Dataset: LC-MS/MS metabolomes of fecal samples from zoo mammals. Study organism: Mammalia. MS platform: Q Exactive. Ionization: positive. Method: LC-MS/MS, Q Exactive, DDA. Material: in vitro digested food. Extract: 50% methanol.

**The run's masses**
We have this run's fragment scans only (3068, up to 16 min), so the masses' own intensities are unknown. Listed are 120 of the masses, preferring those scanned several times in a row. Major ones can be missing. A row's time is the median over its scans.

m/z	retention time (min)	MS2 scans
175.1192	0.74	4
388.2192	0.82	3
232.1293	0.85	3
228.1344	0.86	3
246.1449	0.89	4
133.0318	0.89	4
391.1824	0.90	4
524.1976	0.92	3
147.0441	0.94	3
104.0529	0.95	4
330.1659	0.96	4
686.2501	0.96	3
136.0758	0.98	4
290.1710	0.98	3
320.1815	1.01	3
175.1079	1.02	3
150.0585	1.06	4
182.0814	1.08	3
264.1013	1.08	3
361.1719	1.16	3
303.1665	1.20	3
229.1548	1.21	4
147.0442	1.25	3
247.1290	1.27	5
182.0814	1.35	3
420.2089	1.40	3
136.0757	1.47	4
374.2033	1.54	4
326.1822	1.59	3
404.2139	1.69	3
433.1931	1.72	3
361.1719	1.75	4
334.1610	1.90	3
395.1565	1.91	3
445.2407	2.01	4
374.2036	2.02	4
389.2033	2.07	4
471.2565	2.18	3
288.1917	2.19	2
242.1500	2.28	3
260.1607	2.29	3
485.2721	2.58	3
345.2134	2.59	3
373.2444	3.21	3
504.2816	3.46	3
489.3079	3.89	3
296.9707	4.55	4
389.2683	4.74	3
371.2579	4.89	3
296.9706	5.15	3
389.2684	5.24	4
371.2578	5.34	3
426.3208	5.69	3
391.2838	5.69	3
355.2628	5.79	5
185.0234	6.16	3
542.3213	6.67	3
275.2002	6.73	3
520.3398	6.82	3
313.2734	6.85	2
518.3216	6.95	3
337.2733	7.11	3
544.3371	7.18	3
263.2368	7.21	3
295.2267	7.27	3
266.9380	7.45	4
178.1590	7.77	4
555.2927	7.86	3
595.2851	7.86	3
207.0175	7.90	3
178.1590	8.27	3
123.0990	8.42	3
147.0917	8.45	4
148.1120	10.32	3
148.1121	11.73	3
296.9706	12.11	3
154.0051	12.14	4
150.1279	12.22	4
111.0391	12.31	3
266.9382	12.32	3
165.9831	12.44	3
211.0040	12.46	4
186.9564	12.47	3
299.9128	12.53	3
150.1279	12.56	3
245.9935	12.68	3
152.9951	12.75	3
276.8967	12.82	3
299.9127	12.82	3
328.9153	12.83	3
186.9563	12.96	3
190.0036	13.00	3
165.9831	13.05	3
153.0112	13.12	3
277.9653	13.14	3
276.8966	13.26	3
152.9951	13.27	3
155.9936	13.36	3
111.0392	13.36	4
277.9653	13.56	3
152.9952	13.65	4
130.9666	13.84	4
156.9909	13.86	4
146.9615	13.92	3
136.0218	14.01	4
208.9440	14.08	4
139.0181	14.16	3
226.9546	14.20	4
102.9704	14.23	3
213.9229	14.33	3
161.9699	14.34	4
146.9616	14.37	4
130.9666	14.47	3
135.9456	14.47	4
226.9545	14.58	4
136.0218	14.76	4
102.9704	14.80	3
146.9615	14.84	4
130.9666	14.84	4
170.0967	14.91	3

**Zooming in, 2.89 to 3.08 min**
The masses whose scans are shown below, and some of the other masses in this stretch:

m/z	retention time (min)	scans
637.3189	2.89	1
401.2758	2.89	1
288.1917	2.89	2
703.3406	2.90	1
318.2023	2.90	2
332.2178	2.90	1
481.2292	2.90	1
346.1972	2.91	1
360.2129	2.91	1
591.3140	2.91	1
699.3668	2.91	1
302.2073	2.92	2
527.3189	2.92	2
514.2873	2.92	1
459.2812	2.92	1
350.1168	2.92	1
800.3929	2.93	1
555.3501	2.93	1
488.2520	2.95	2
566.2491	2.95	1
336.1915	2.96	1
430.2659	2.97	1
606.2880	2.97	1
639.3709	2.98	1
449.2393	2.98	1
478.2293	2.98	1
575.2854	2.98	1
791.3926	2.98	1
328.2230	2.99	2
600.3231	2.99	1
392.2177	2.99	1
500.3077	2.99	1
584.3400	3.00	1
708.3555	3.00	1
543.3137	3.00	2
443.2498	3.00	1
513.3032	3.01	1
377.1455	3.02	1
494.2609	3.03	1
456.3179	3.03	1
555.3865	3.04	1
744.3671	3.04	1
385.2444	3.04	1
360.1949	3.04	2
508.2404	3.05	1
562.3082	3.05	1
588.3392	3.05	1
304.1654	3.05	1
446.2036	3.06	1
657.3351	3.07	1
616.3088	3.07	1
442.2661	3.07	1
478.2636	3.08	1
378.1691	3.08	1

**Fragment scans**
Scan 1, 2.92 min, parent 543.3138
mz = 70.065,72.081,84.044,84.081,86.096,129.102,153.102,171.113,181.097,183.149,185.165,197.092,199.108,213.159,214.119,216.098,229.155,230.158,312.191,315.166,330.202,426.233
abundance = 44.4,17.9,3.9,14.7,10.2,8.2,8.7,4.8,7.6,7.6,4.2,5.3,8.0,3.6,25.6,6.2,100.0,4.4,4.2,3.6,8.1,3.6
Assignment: Likely formula C24H42N6O8 ([M+H]+, ion C24H43N6O8+). (p = 0.80).
Assigned peaks:
- 70.065 = C4H8N+
- 72.081 = C4H10N+
- 84.081 = C5H10N+
- 86.096 = C5H12N+
- 129.102 = C6H13N2O+
- 153.102 = C8H13N2O+
- 171.113 = C8H15N2O2+
- 181.097 = C9H13N2O2+
- 183.149 = C10H19N2O+
- 185.165 = C10H21N2O+
- 197.092 = C9H13N2O3+
- 199.108 = C9H15N2O3+
- 214.119 = C9H16N3O3+
- 216.098 = C8H14N3O4+
- 229.155 = C11H21N2O3+
- 312.191 = C15H26N3O4+
- 330.202 = C15H28N3O5+

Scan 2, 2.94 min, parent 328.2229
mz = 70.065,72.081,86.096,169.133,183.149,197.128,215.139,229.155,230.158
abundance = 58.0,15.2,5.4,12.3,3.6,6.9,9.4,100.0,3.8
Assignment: Tentatively Diprotin B, CC(C)CC(NC(=O)C1CCCN1C(=O)C(N)C(C)C)C(=O)O or a related isomer (C16H29N3O4, [M+H]+). (p = 0.52). Class: Carboxylic acids and derivatives.
Structure candidates for C16H29N3O4 [M+H]+, most likely first:
- Diprotin B, CC(C)CC(NC(=O)C1CCCN1C(=O)C(N)C(C)C)C(=O)O: 0.30
- CCC(C)C(NC(=O)C1CCCN1C(=O)C(N)C(C)C)C(=O)O: 0.11
- none of these: 0.59
Assigned peaks:
- 70.065 = C4H8N+
- 72.081 = C4H10N+
- 86.096 = C5H12N+
- 169.133 = C9H17N2O+
- 197.128 = C10H17N2O2+
- 215.139 = C10H19N2O3+
- 229.155 = C11H21N2O3+ (C5H9NO lost)

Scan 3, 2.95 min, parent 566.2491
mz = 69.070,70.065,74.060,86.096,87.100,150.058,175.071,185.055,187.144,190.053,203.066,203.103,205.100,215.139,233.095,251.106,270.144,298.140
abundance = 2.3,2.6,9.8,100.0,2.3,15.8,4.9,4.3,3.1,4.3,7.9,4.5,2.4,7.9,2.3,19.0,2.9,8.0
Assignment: The ion is C22H40N5O10S+. (p = 0.97). Class: Polypeptides.
Assigned peaks:
- 74.060 = C3H8NO+
- 86.096 = C5H12N+
- 150.058 = C5H12NO2S+
- 175.071 = C6H11N2O4+
- 185.055 = C7H9N2O4+
- 190.053 = C7H12NO3S+
- 203.066 = C7H11N2O5+
- 203.103 = C8H15N2O4+
- 215.139 = C10H19N2O3+
- 298.140 = C13H20N3O5+

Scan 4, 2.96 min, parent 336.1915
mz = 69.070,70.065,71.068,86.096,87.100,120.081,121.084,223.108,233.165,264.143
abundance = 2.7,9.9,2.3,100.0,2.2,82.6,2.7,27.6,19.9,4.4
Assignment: Tentatively Leu-Phe-Gly, CC(C)CC(N)C(=O)NC(Cc1ccccc1)C(=O)NCC(=O)O or a related isomer (C17H25N3O4, [M+H]+). (p = 0.52). Class: Polypeptides.
Structure candidates for C17H25N3O4 [M+H]+, most likely first:
- Leu-Phe-Gly, CC(C)CC(N)C(=O)NC(Cc1ccccc1)C(=O)NCC(=O)O: 0.38
- Ile-Phe-Gly, CCC(C)C(N)C(=O)NC(Cc1ccccc1)C(=O)NCC(=O)O: 0.07
- none of these: 0.55
Assigned peaks:
- 70.065 = C4H8N+
- 86.096 = C5H12N+
- 120.081 = C8H10N+
- 223.108 = C11H15N2O3+
- 233.165 = C14H21N2O+

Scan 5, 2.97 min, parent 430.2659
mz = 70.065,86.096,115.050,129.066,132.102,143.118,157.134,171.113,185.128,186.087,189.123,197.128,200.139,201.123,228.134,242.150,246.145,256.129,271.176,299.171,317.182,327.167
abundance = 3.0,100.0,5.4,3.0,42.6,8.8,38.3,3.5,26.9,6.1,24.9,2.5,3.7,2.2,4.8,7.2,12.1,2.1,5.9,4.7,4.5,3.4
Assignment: Likely formula C19H35N5O6 ([M+H]+, ion C19H36N5O6+). (p = 0.92).
Assigned peaks:
- 86.096 = C5H12N+
- 115.050 = C4H7N2O2+
- 132.102 = C6H14NO2+
- 143.118 = C7H15N2O+
- 157.134 = C8H17N2O+
- 185.128 = C9H17N2O2+
- 186.087 = C7H12N3O3+
- 189.123 = C8H17N2O3+
- 228.134 = C10H18N3O3+
- 242.150 = C11H20N3O3+
- 246.145 = C10H20N3O4+
- 271.176 = C12H23N4O3+
- 299.171 = C13H23N4O4+
- 317.182 = C13H25N4O5+

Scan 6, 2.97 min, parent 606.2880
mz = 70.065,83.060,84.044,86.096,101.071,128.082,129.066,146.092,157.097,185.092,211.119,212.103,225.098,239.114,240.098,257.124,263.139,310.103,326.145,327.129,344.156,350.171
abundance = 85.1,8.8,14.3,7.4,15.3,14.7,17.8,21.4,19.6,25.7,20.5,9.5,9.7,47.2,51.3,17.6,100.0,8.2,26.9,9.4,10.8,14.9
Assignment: Likely formula C27H39N7O9 ([M+H]+, ion C27H40N7O9+). (p = 0.99). Class: Polypeptides.
Structure candidates for C27H39N7O9 [M+H]+, most likely first:
- NC(=O)CCC(N)C(=O)NC(CCC(N)=O)C(=O)NC(CO)C(=O)N1CCCC1C(=O)NC(Cc1ccccc1)C(=O)O (in silico): 0.23
- none of these: 0.77
Assigned peaks:
- 70.065 = C4H8N+
- 83.060 = C4H7N2+
- 84.044 = C4H6NO+
- 86.096 = C5H12N+
- 101.071 = C4H9N2O+
- 128.082 = C5H10N3O+
- 129.066 = C5H9N2O2+
- 146.092 = C5H12N3O2+
- 157.097 = C7H13N2O2+
- 185.092 = C8H13N2O3+
- 211.119 = C9H15N4O2+
- 212.103 = C9H14N3O3+
- 225.098 = C9H13N4O3+
- 239.114 = C10H15N4O3+
- 240.098 = C10H14N3O4+
- 257.124 = C10H17N4O4+
- 263.139 = C14H19N2O3+
- 310.103 = C13H16N3O6+
- 344.156 = C13H22N5O6+

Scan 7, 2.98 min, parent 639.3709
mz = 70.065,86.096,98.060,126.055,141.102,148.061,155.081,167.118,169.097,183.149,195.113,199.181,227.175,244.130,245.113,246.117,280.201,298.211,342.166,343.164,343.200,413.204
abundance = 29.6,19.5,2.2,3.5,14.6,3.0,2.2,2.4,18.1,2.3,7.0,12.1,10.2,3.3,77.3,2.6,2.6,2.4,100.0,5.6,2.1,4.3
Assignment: Likely formula C30H50N6O9 ([M+H]+, ion C30H51N6O9+). (p = 0.99). Class: Polypeptides.
Structure candidates for C30H50N6O9 [M+H]+, most likely first:
- CCC(C)C(N)C(=O)NC(C(=O)NC(C)C(=O)N1CCCC1C(=O)N1CCCC1C(=O)NC(CCC(=O)O)C(=O)O)C(C)CC (in silico): 0.08
- CCC(C)C(N)C(=O)NC(CC(C)C)C(=O)NC(C)C(=O)N1CCCC1C(=O)N1CCCC1C(=O)NC(CCC(=O)O)C(=O)O (in silico): 0.03
- none of these: 0.89
Assigned peaks:
- 70.065 = C4H8N+
- 86.096 = C5H12N+
- 141.102 = C7H13N2O+
- 169.097 = C8H13N2O2+
- 195.113 = C10H15N2O2+
- 199.181 = C11H23N2O+
- 227.175 = C12H23N2O2+
- 245.113 = C10H17N2O5+
- 342.166 = C15H24N3O6+
- 343.164 = C19H23N2O4+

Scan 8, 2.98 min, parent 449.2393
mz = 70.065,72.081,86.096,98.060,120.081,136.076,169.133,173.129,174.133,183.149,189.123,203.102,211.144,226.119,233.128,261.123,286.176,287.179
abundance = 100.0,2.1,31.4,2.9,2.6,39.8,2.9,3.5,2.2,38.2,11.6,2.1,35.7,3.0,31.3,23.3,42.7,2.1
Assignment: Likely formula C22H32N4O6 ([M+H]+, ion C22H33N4O6+). (p = 0.95). Class: Polypeptides.
Structure candidates for C22H32N4O6 [M+H]+, most likely first:
- CCC(C)C(NC(=O)CNC(=O)C1CCCN1C(=O)C(N)Cc1ccc(O)cc1)C(=O)O: 0.15
- CC(C)CC(NC(=O)CNC(=O)C1CCCN1C(=O)C(N)Cc1ccc(O)cc1)C(=O)O (in silico): 0.04
- none of these: 0.81
Assigned peaks:
- 70.065 = C4H8N+
- 86.096 = C5H12N+
- 136.076 = C8H10NO+
- 183.149 = C10H19N2O+
- 189.123 = C8H17N2O3+
- 211.144 = C11H19N2O2+
- 233.128 = C13H17N2O2+
- 261.123 = C14H17N2O3+
- 286.176 = C13H24N3O4+

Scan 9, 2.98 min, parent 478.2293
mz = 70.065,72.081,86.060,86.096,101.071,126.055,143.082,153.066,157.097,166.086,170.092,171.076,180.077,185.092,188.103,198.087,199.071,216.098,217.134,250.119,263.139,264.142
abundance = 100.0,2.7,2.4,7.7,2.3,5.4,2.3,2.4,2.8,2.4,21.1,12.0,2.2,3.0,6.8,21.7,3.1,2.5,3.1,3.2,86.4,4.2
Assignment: Likely formula C22H31N5O7 ([M+H]+, ion C22H32N5O7+). (p = 1.00). Class: Polypeptides.
Structure candidates for C22H31N5O7 [M+H]+, most likely first:
- NC(=O)CCC(N)C(=O)NC(CO)C(=O)N1CCCC1C(=O)NC(Cc1ccccc1)C(=O)O (in silico): 0.21
- none of these: 0.79
Assigned peaks:
- 70.065 = C4H8N+
- 86.096 = C5H12N+
- 126.055 = C6H8NO2+
- 170.092 = C7H12N3O2+
- 171.076 = C7H11N2O3+
- 188.103 = C7H14N3O3+
- 198.087 = C8H12N3O3+
- 263.139 = C14H19N2O3+

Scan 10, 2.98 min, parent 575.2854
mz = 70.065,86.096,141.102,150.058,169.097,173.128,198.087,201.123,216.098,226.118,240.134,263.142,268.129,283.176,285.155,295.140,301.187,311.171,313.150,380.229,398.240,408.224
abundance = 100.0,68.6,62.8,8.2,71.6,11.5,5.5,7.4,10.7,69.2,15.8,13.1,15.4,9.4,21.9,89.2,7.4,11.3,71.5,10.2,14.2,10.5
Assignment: Likely formula C24H42N6O8S ([M+H]+, ion C24H43N6O8S+). (p = 1.00). Class: Polypeptides.
Assigned peaks:
- 70.065 = C4H8N+
- 86.096 = C5H12N+
- 141.102 = C7H13N2O+
- 150.058 = C5H12NO2S+
- 169.097 = C8H13N2O2+
- 173.128 = C8H17N2O2+
- 198.087 = C8H12N3O3+
- 201.123 = C9H17N2O3+
- 216.098 = C8H14N3O4+
- 226.118 = C10H16N3O3+
- 240.134 = C11H18N3O3+
- 268.129 = C12H18N3O4+
- 283.176 = C13H23N4O3+
- 285.155 = C12H21N4O4+
- 295.140 = C13H19N4O4+
- 301.187 = C13H25N4O4+
- 311.171 = C14H23N4O4+
- 313.150 = C13H21N4O5+
- 398.240 = C18H32N5O5+
- 408.224 = C19H30N5O5+

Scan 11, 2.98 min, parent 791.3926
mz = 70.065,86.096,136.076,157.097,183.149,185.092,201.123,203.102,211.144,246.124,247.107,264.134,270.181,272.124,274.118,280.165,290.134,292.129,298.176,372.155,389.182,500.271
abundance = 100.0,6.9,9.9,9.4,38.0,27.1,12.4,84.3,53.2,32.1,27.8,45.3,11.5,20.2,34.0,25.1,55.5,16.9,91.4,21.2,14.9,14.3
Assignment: Likely formula C36H54N8O12 ([M+H]+, ion C36H55N8O12+). (p = 0.98). Class: Polypeptides.
Structure candidates for C36H54N8O12 [M+H]+, most likely first:
- CC(C)CC(NC(=O)C1CCCN1C(=O)C(Cc1ccc(O)cc1)NC(=O)C(N)CCC(N)=O)C(=O)NC(CO)C(=O)N1CCCC1C(=O)NC(CO)C(=O)O (in silico): 0.08
- CCC(C)C(NC(=O)C1CCCN1C(=O)C(Cc1ccc(O)cc1)NC(=O)C(N)CCC(N)=O)C(=O)NC(CO)C(=O)N1CCCC1C(=O)NC(CO)C(=O)O (in silico): 0.04
- none of these: 0.88
Assigned peaks:
- 70.065 = C4H8N+
- 86.096 = C5H12N+
- 136.076 = C8H10NO+
- 157.097 = C7H13N2O2+
- 183.149 = C10H19N2O+
- 185.092 = C8H13N2O3+
- 201.123 = C9H17N2O3+
- 203.102 = C8H15N2O4+
- 211.144 = C11H19N2O2+
- 246.124 = C13H16N3O2+
- 247.107 = C13H15N2O3+
- 264.134 = C13H18N3O3+
- 270.181 = C13H24N3O3+
- 272.124 = C11H18N3O5+
- 274.118 = C14H16N3O3+
- 280.165 = C14H22N3O3+
- 290.134 = C11H20N3O6+
- 292.129 = C14H18N3O4+
- 298.176 = C14H24N3O4+
- 372.155 = C19H22N3O5+

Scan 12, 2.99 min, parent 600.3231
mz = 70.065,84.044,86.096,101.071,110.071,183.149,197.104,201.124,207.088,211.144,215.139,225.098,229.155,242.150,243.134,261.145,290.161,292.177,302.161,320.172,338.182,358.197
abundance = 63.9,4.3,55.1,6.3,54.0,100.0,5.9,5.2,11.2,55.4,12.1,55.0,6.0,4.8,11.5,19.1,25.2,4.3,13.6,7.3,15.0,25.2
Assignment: Tentative composition C27H46N5O10+. (p = 0.80).
Assigned peaks:
- 70.065 = C4H8N+
- 84.044 = C4H6NO+
- 86.096 = C5H12N+
- 101.071 = C4H9N2O+
- 110.071 = C5H8N3+
- 183.149 = C10H19N2O+
- 197.104 = C8H13N4O2+
- 201.124 = C9H17N2O3+
- 207.088 = C9H11N4O2+
- 211.144 = C11H19N2O2+
- 215.139 = C10H19N2O3+
- 225.098 = C9H13N4O3+
- 229.155 = C11H21N2O3+
- 242.150 = C11H20N3O3+
- 243.134 = C11H19N2O4+
- 261.145 = C11H21N2O5+
- 290.161 = C14H20N5O2+
- 292.177 = C14H22N5O2+
- 320.172 = C15H22N5O3+
- 358.197 = C16H28N3O6+

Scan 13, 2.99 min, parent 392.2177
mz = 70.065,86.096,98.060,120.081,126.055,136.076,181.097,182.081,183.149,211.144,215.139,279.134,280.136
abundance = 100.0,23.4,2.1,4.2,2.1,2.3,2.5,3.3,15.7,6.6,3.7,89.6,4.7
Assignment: Tentatively Ile-Pro-Tyr, CCC(C)C(N)C(=O)N1CCCC1C(=O)NC(Cc1ccc(O)cc1)C(=O)O or a related isomer (C20H29N3O5, [M+H]+). (p = 0.53). Class: Carboxylic acids and derivatives.
Structure candidates for C20H29N3O5 [M+H]+, most likely first:
- Ile-Pro-Tyr, CCC(C)C(N)C(=O)N1CCCC1C(=O)NC(Cc1ccc(O)cc1)C(=O)O: 0.20
- Leu-Pro-Tyr, CC(C)CC(N)C(=O)N1CCCC1C(=O)NC(Cc1ccc(O)cc1)C(=O)O: 0.15
- none of these: 0.65
Assigned peaks:
- 70.065 = C4H8N+
- 86.096 = C5H12N+
- 120.081 = C8H10N+
- 183.149 = C10H19N2O+
- 211.144 = C11H19N2O2+
- 279.134 = C14H19N2O4+

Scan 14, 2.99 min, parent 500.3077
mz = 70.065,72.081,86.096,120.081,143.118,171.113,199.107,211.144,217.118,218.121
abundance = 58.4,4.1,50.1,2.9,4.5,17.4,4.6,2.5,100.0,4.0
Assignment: The ion is C23H42N5O7+. (p = 0.99). Class: Polypeptides.
Assigned peaks:
- 70.065 = C4H8N+
- 72.081 = C4H10N+
- 86.096 = C5H12N+
- 143.118 = C7H15N2O+
- 171.113 = C8H15N2O2+
- 199.107 = C9H15N2O3+
- 217.118 = C9H17N2O4+

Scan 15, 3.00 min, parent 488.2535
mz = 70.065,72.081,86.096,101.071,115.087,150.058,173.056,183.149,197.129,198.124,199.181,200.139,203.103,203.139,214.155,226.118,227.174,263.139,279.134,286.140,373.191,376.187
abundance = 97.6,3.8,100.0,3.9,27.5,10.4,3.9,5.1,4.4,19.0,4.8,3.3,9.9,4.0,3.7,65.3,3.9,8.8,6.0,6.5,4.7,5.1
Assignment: Likely formula C21H37N5O6S ([M+H]+, ion C21H38N5O6S+). (p = 0.96). Class: Polypeptides.
Structure candidates for C21H37N5O6S [M+H]+, most likely first:
- CCC(C)C(NC(=O)C(CCC(N)=O)NC(=O)C1CCCN1)C(=O)NC(CCSC)C(=O)O (in silico): 0.07
- CSCCC(NC(=O)C(CC(C)C)NC(=O)C(CCC(N)=O)NC(=O)C1CCCN1)C(=O)O (in silico): 0.06
- none of these: 0.87
Assigned peaks:
- 70.065 = C4H8N+
- 86.096 = C5H12N+
- 115.087 = C5H11N2O+
- 150.058 = C5H12NO2S+
- 183.149 = C10H19N2O+
- 197.129 = C10H17N2O2+
- 198.124 = C9H16N3O2+
- 199.181 = C11H23N2O+
- 203.103 = C8H15N2O4+
- 226.118 = C10H16N3O3+
- 263.139 = C14H19N2O3+
- 279.134 = C14H19N2O4+
- 286.140 = C12H20N3O5+
- 373.191 = C16H29N4O4S+
- 376.187 = C19H26N3O5+

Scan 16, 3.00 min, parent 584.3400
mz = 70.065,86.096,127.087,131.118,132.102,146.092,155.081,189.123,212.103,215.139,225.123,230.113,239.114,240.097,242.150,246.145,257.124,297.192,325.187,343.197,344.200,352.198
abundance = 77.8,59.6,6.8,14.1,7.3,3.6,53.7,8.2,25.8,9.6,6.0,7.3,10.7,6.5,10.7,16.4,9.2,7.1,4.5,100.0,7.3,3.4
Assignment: Likely formula C26H45N7O8 ([M+H]+, ion C26H46N7O8+). (p = 0.89). Class: Polypeptides. A better scan would help confirm this.
Assigned peaks:
- 70.065 = C4H8N+
- 86.096 = C5H12N+
- 127.087 = C6H11N2O+
- 131.118 = C6H15N2O+
- 132.102 = C6H14NO2+
- 155.081 = C7H11N2O2+
- 189.123 = C8H17N2O3+
- 212.103 = C9H14N3O3+
- 215.139 = C10H19N2O3+
- 225.123 = C11H17N2O3+
- 230.113 = C9H16N3O4+
- 239.114 = C10H15N4O3+
- 240.097 = C10H14N3O4+
- 242.150 = C11H20N3O3+
- 246.145 = C10H20N3O4+
- 257.124 = C10H17N4O4+
- 297.192 = C14H25N4O3+
- 325.187 = C15H25N4O4+
- 343.197 = C15H27N4O5+

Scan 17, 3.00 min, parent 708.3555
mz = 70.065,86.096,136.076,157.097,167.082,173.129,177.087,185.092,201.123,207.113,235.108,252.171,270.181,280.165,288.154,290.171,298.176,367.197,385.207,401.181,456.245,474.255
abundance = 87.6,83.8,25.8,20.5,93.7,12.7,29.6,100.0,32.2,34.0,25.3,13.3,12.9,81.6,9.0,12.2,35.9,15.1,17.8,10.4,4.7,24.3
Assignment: Likely formula C32H49N7O11 ([M+H]+, ion C32H50N7O11+). (p = 0.92). Class: Polypeptides.
Assigned peaks:
- 70.065 = C4H8N+
- 86.096 = C5H12N+
- 136.076 = C8H10NO+
- 157.097 = C7H13N2O2+
- 167.082 = C8H11N2O2+
- 173.129 = C8H17N2O2+
- 177.087 = C6H13N2O4+
- 185.092 = C8H13N2O3+
- 201.123 = C9H17N2O3+
- 207.113 = C11H15N2O2+
- 235.108 = C12H15N2O3+
- 252.171 = C13H22N3O2+
- 270.181 = C13H24N3O3+
- 280.165 = C14H22N3O3+
- 290.171 = C12H24N3O5+
- 298.176 = C14H24N3O4+
- 474.255 = C20H36N5O8+

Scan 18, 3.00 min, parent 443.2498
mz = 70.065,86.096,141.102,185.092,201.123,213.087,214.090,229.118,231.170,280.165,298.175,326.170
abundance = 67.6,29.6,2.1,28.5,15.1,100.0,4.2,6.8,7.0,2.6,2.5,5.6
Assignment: Likely formula C20H34N4O7 ([M+H]+, ion C20H35N4O7+). (p = 1.00). Class: Polypeptides.
Structure candidates for C20H34N4O7 [M+H]+, most likely first:
- CC(C)CC(NC(=O)C(CC(=O)O)NC(=O)C1CCCN1)C(=O)NC(C(=O)O)C(C)C (in silico): 0.06
- CCC(C)C(NC(=O)C(CC(=O)O)NC(=O)C1CCCN1)C(=O)NC(C(=O)O)C(C)C (in silico): 0.04
- none of these: 0.90
Assigned peaks:
- 70.065 = C4H8N+
- 86.096 = C5H12N+
- 185.092 = C8H13N2O3+
- 201.123 = C9H17N2O3+
- 213.087 = C9H13N2O4+
- 229.118 = C10H17N2O4+
- 231.170 = C11H23N2O3+
- 326.170 = C15H24N3O5+

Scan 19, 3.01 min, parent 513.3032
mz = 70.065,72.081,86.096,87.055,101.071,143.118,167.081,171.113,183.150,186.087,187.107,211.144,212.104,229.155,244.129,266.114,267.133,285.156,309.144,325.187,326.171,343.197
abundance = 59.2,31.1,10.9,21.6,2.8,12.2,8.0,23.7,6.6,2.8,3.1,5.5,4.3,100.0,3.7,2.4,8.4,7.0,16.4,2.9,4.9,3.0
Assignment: Likely formula C23H40N6O7 ([M+H]+, ion C23H41N6O7+). (p = 0.86). Class: Polypeptides. A better scan would help confirm this.
Assigned peaks:
- 70.065 = C4H8N+
- 72.081 = C4H10N+
- 86.096 = C5H12N+
- 87.055 = C3H7N2O+
- 143.118 = C7H15N2O+
- 167.081 = C8H11N2O2+
- 171.113 = C8H15N2O2+
- 183.150 = C10H19N2O+
- 211.144 = C11H19N2O2+
- 212.104 = C9H14N3O3+
- 229.155 = C11H21N2O3+
- 267.133 = C13H19N2O4+
- 285.156 = C12H21N4O4+
- 309.144 = C15H21N2O5+
- 326.171 = C15H24N3O5+

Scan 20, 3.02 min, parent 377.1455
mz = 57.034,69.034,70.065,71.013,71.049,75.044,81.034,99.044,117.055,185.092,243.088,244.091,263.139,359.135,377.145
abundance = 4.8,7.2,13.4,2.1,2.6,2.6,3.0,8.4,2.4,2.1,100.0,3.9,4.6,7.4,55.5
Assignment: C17H20N4O6, seen as [M+H]+. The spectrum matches Riboflavin, Cc1cc2nc3c(=O)[nH]c(=O)nc-3n(CC(O)C(O)C(O)CO)c2cc1C (MSI level 2). Belongs to Pteridines and derivatives.
Assigned peaks:
- 57.034 = C3H5O+
- 69.034 = C4H5O+
- 71.013 = C3H3O2+
- 71.049 = C4H7O+
- 75.044 = C3H7O2+
- 81.034 = C5H5O+
- 99.044 = C5H7O2+
- 117.055 = C5H9O3+
- 243.088 = C12H11N4O2+
- 359.135 = C17H19N4O5+ (H2O lost)
- 377.145 = precursor

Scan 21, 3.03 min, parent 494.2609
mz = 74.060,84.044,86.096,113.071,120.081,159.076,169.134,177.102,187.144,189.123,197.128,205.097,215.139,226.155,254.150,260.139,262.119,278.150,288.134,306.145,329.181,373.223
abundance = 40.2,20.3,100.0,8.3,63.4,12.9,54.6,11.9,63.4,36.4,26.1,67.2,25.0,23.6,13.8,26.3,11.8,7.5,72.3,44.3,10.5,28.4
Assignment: Likely formula C23H35N5O7 ([M+H]+, ion C23H36N5O7+). (p = 1.00). Class: Polypeptides.
Assigned peaks:
- 74.060 = C3H8NO+
- 84.044 = C4H6NO+
- 86.096 = C5H12N+
- 113.071 = C5H9N2O+
- 120.081 = C8H10N+
- 159.076 = C6H11N2O3+
- 169.134 = C9H17N2O+
- 177.102 = C10H13N2O+
- 187.144 = C9H19N2O2+
- 189.123 = C8H17N2O3+
- 197.128 = C10H17N2O2+
- 205.097 = C11H13N2O2+
- 215.139 = C10H19N2O3+
- 226.155 = C11H20N3O2+
- 254.150 = C12H20N3O3+
- 260.139 = C14H18N3O2+
- 262.119 = C13H16N3O3+
- 278.150 = C14H20N3O3+
- 288.134 = C15H18N3O3+
- 306.145 = C15H20N3O4+
- 329.181 = C14H25N4O5+
- 373.223 = C20H29N4O3+

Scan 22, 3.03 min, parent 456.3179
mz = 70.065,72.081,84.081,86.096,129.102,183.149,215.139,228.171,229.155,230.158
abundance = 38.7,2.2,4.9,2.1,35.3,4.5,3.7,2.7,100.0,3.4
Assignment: The ion is C22H42N5O5+. (p = 0.99). Class: Carboxylic acids and derivatives.
Assigned peaks:
- 70.065 = C4H8N+
- 84.081 = C5H10N+
- 129.102 = C6H13N2O+
- 183.149 = C10H19N2O+
- 229.155 = C11H21N2O3+

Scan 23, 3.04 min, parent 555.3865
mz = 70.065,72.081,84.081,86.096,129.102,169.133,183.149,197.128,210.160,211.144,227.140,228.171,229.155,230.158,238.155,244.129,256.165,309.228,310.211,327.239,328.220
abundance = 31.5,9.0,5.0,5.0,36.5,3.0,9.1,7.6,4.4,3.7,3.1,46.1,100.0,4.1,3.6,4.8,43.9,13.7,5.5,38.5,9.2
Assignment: Likely formula C27H50N6O6 ([M+H]+, ion C27H51N6O6+). (p = 0.99).
Assigned peaks:
- 70.065 = C4H8N+
- 72.081 = C4H10N+
- 84.081 = C5H10N+
- 86.096 = C5H12N+
- 129.102 = C6H13N2O+
- 183.149 = C10H19N2O+
- 197.128 = C10H17N2O2+
- 210.160 = C11H20N3O+
- 228.171 = C11H22N3O2+
- 229.155 = C11H21N2O3+
- 244.129 = C10H18N3O4+
- 256.165 = C12H22N3O3+
- 309.228 = C16H29N4O2+
- 327.239 = C16H31N4O3+

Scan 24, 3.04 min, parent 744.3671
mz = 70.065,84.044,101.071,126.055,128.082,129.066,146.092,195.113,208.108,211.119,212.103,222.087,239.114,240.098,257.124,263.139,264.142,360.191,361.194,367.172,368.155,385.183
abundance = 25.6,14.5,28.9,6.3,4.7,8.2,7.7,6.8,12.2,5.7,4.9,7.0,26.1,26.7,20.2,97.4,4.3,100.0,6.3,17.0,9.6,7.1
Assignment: Likely NC(=O)CCC(N)C(=O)NC(CCC(N)=O)C(=O)NC(CCC(N)=O)C(=O)N1CCCC1C(=O)N1CCCC1C(=O)NC(Cc1ccccc1)C(=O)O or a close isomer (C34H49N9O10, [M+H]+). (p = 0.72). Class: Polypeptides.
Assigned peaks:
- 70.065 = C4H8N+
- 84.044 = C4H6NO+
- 101.071 = C4H9N2O+
- 126.055 = C6H8NO2+
- 128.082 = C5H10N3O+
- 129.066 = C5H9N2O2+
- 146.092 = C5H12N3O2+
- 195.113 = C10H15N2O2+
- 208.108 = C10H14N3O2+
- 211.119 = C9H15N4O2+
- 212.103 = C9H14N3O3+
- 222.087 = C10H12N3O3+
- 239.114 = C10H15N4O3+
- 240.098 = C10H14N3O4+
- 257.124 = C10H17N4O4+
- 263.139 = C14H19N2O3+
- 360.191 = C19H26N3O4+
- 368.155 = C14H26NO10+

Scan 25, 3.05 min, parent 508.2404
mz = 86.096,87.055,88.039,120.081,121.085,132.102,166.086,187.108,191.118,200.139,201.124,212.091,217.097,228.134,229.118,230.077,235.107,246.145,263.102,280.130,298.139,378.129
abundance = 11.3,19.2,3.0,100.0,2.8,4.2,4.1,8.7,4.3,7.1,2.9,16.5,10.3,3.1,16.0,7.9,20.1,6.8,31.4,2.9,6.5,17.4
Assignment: Likely formula C23H33N5O8 ([M+H]+, ion C23H34N5O8+). (p = 0.99). Class: Polypeptides.
Structure candidates for C23H33N5O8 [M+H]+, most likely first:
- CC(C)CC(NC(=O)C(CC(N)=O)NC(=O)C(CC(=O)O)NC(=O)C(N)Cc1ccccc1)C(=O)O (in silico): 0.06
- CCC(C)C(NC(=O)C(CC(N)=O)NC(=O)C(CC(=O)O)NC(=O)C(N)Cc1ccccc1)C(=O)O (in silico): 0.06
- none of these: 0.88
Assigned peaks:
- 86.096 = C5H12N+
- 87.055 = C3H7N2O+
- 120.081 = C8H10N+
- 132.102 = C6H14NO2+
- 166.086 = C9H12NO2+
- 187.108 = C8H15N2O3+
- 191.118 = C11H15N2O+
- 200.139 = C9H18N3O2+
- 212.091 = C10H14NO4+
- 217.097 = C12H13N2O2+
- 229.118 = C10H17N2O4+
- 230.077 = C8H12N3O5+
- 235.107 = C12H15N2O3+
- 246.145 = C10H20N3O4+
- 263.102 = C13H15N2O4+
- 298.139 = C13H20N3O5+
- 378.129 = C17H20N3O7+

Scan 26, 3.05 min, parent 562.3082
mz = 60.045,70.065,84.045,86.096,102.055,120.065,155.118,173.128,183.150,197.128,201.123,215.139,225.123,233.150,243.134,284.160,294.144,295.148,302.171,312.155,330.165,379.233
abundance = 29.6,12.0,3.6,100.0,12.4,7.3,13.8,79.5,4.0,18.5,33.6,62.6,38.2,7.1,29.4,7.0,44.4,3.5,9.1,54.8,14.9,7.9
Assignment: Likely formula C27H40N6O7 ([M+H]+, ion C27H41N6O7+). The selected precursor is its M+1 isotope peak. (p = 0.93)

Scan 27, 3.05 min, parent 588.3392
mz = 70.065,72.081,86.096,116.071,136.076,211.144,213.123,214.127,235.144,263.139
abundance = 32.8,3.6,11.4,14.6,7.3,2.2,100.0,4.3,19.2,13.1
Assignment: The ion is C30H46N5O7+. (p = 1.00). Class: Polypeptides.
Assigned peaks:
- 70.065 = C4H8N+
- 86.096 = C5H12N+
- 116.071 = C5H10NO2+
- 136.076 = C8H10NO+
- 213.123 = C10H17N2O3+
- 235.144 = C13H19N2O2+
- 263.139 = C14H19N2O3+

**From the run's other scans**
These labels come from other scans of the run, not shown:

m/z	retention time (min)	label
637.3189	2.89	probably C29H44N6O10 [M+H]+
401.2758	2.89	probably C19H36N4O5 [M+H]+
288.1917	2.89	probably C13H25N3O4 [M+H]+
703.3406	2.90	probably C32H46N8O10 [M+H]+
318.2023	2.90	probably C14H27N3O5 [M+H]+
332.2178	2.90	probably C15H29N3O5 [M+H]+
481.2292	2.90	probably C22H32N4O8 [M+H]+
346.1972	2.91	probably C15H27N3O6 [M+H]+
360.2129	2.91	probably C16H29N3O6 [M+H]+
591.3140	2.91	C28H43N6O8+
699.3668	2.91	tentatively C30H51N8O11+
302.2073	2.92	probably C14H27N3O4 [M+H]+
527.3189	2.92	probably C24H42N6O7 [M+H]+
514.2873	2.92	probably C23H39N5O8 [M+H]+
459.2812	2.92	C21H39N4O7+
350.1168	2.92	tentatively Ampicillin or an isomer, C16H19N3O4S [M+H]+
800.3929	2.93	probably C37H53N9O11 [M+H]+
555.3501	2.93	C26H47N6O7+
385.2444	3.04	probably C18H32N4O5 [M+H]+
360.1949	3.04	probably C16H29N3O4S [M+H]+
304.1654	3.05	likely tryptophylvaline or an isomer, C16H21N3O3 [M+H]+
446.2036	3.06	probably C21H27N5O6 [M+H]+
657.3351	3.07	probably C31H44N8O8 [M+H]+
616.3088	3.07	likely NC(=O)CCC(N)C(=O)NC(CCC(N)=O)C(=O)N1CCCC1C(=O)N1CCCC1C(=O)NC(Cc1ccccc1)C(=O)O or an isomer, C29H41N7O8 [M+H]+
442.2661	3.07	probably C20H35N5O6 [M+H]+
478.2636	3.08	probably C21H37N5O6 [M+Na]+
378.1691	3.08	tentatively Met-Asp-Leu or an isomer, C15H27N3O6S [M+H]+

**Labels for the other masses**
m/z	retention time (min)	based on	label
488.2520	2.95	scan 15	probably C21H37N5O6S [M+H]+
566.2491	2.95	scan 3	C22H40N5O10S+
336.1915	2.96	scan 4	tentatively Leu-Phe-Gly or an isomer, C17H25N3O4 [M+H]+
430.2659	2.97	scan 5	probably C19H35N5O6 [M+H]+
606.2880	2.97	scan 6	probably C27H39N7O9 [M+H]+
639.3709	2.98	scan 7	probably C30H50N6O9 [M+H]+
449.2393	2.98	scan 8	probably C22H32N4O6 [M+H]+
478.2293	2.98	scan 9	probably C22H31N5O7 [M+H]+
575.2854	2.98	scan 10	probably C24H42N6O8S [M+H]+
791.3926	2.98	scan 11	probably C36H54N8O12 [M+H]+
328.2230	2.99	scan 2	tentatively Diprotin B or an isomer, C16H29N3O4 [M+H]+
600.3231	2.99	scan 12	tentatively C27H46N5O10+
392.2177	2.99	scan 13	tentatively Ile-Pro-Tyr or an isomer, C20H29N3O5 [M+H]+
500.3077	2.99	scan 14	C23H42N5O7+
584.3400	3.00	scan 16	probably C26H45N7O8 [M+H]+
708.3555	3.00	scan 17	probably C32H49N7O11 [M+H]+
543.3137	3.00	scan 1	probably C24H42N6O8 [M+H]+
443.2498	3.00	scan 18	probably C20H34N4O7 [M+H]+
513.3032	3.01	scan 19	probably C23H40N6O7 [M+H]+
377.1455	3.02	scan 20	putatively Riboflavin, C17H20N4O6 [M+H]+
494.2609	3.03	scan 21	probably C23H35N5O7 [M+H]+
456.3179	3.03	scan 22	C22H42N5O5+
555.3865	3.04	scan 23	probably C27H50N6O6 [M+H]+
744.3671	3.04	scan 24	likely NC(=O)CCC(N)C(=O)NC(CCC(N)=O)C(=O)NC(CCC(N)=O)C(=O)N1CCCC1C(=O)N1CCCC1C(=O)NC(Cc1ccccc1)C(=O)O or an isomer, C34H49N9O10 [M+H]+
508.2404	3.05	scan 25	probably C23H33N5O8 [M+H]+
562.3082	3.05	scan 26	perhaps an isotope peak of C27H41N6O7+
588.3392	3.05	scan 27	C30H46N5O7+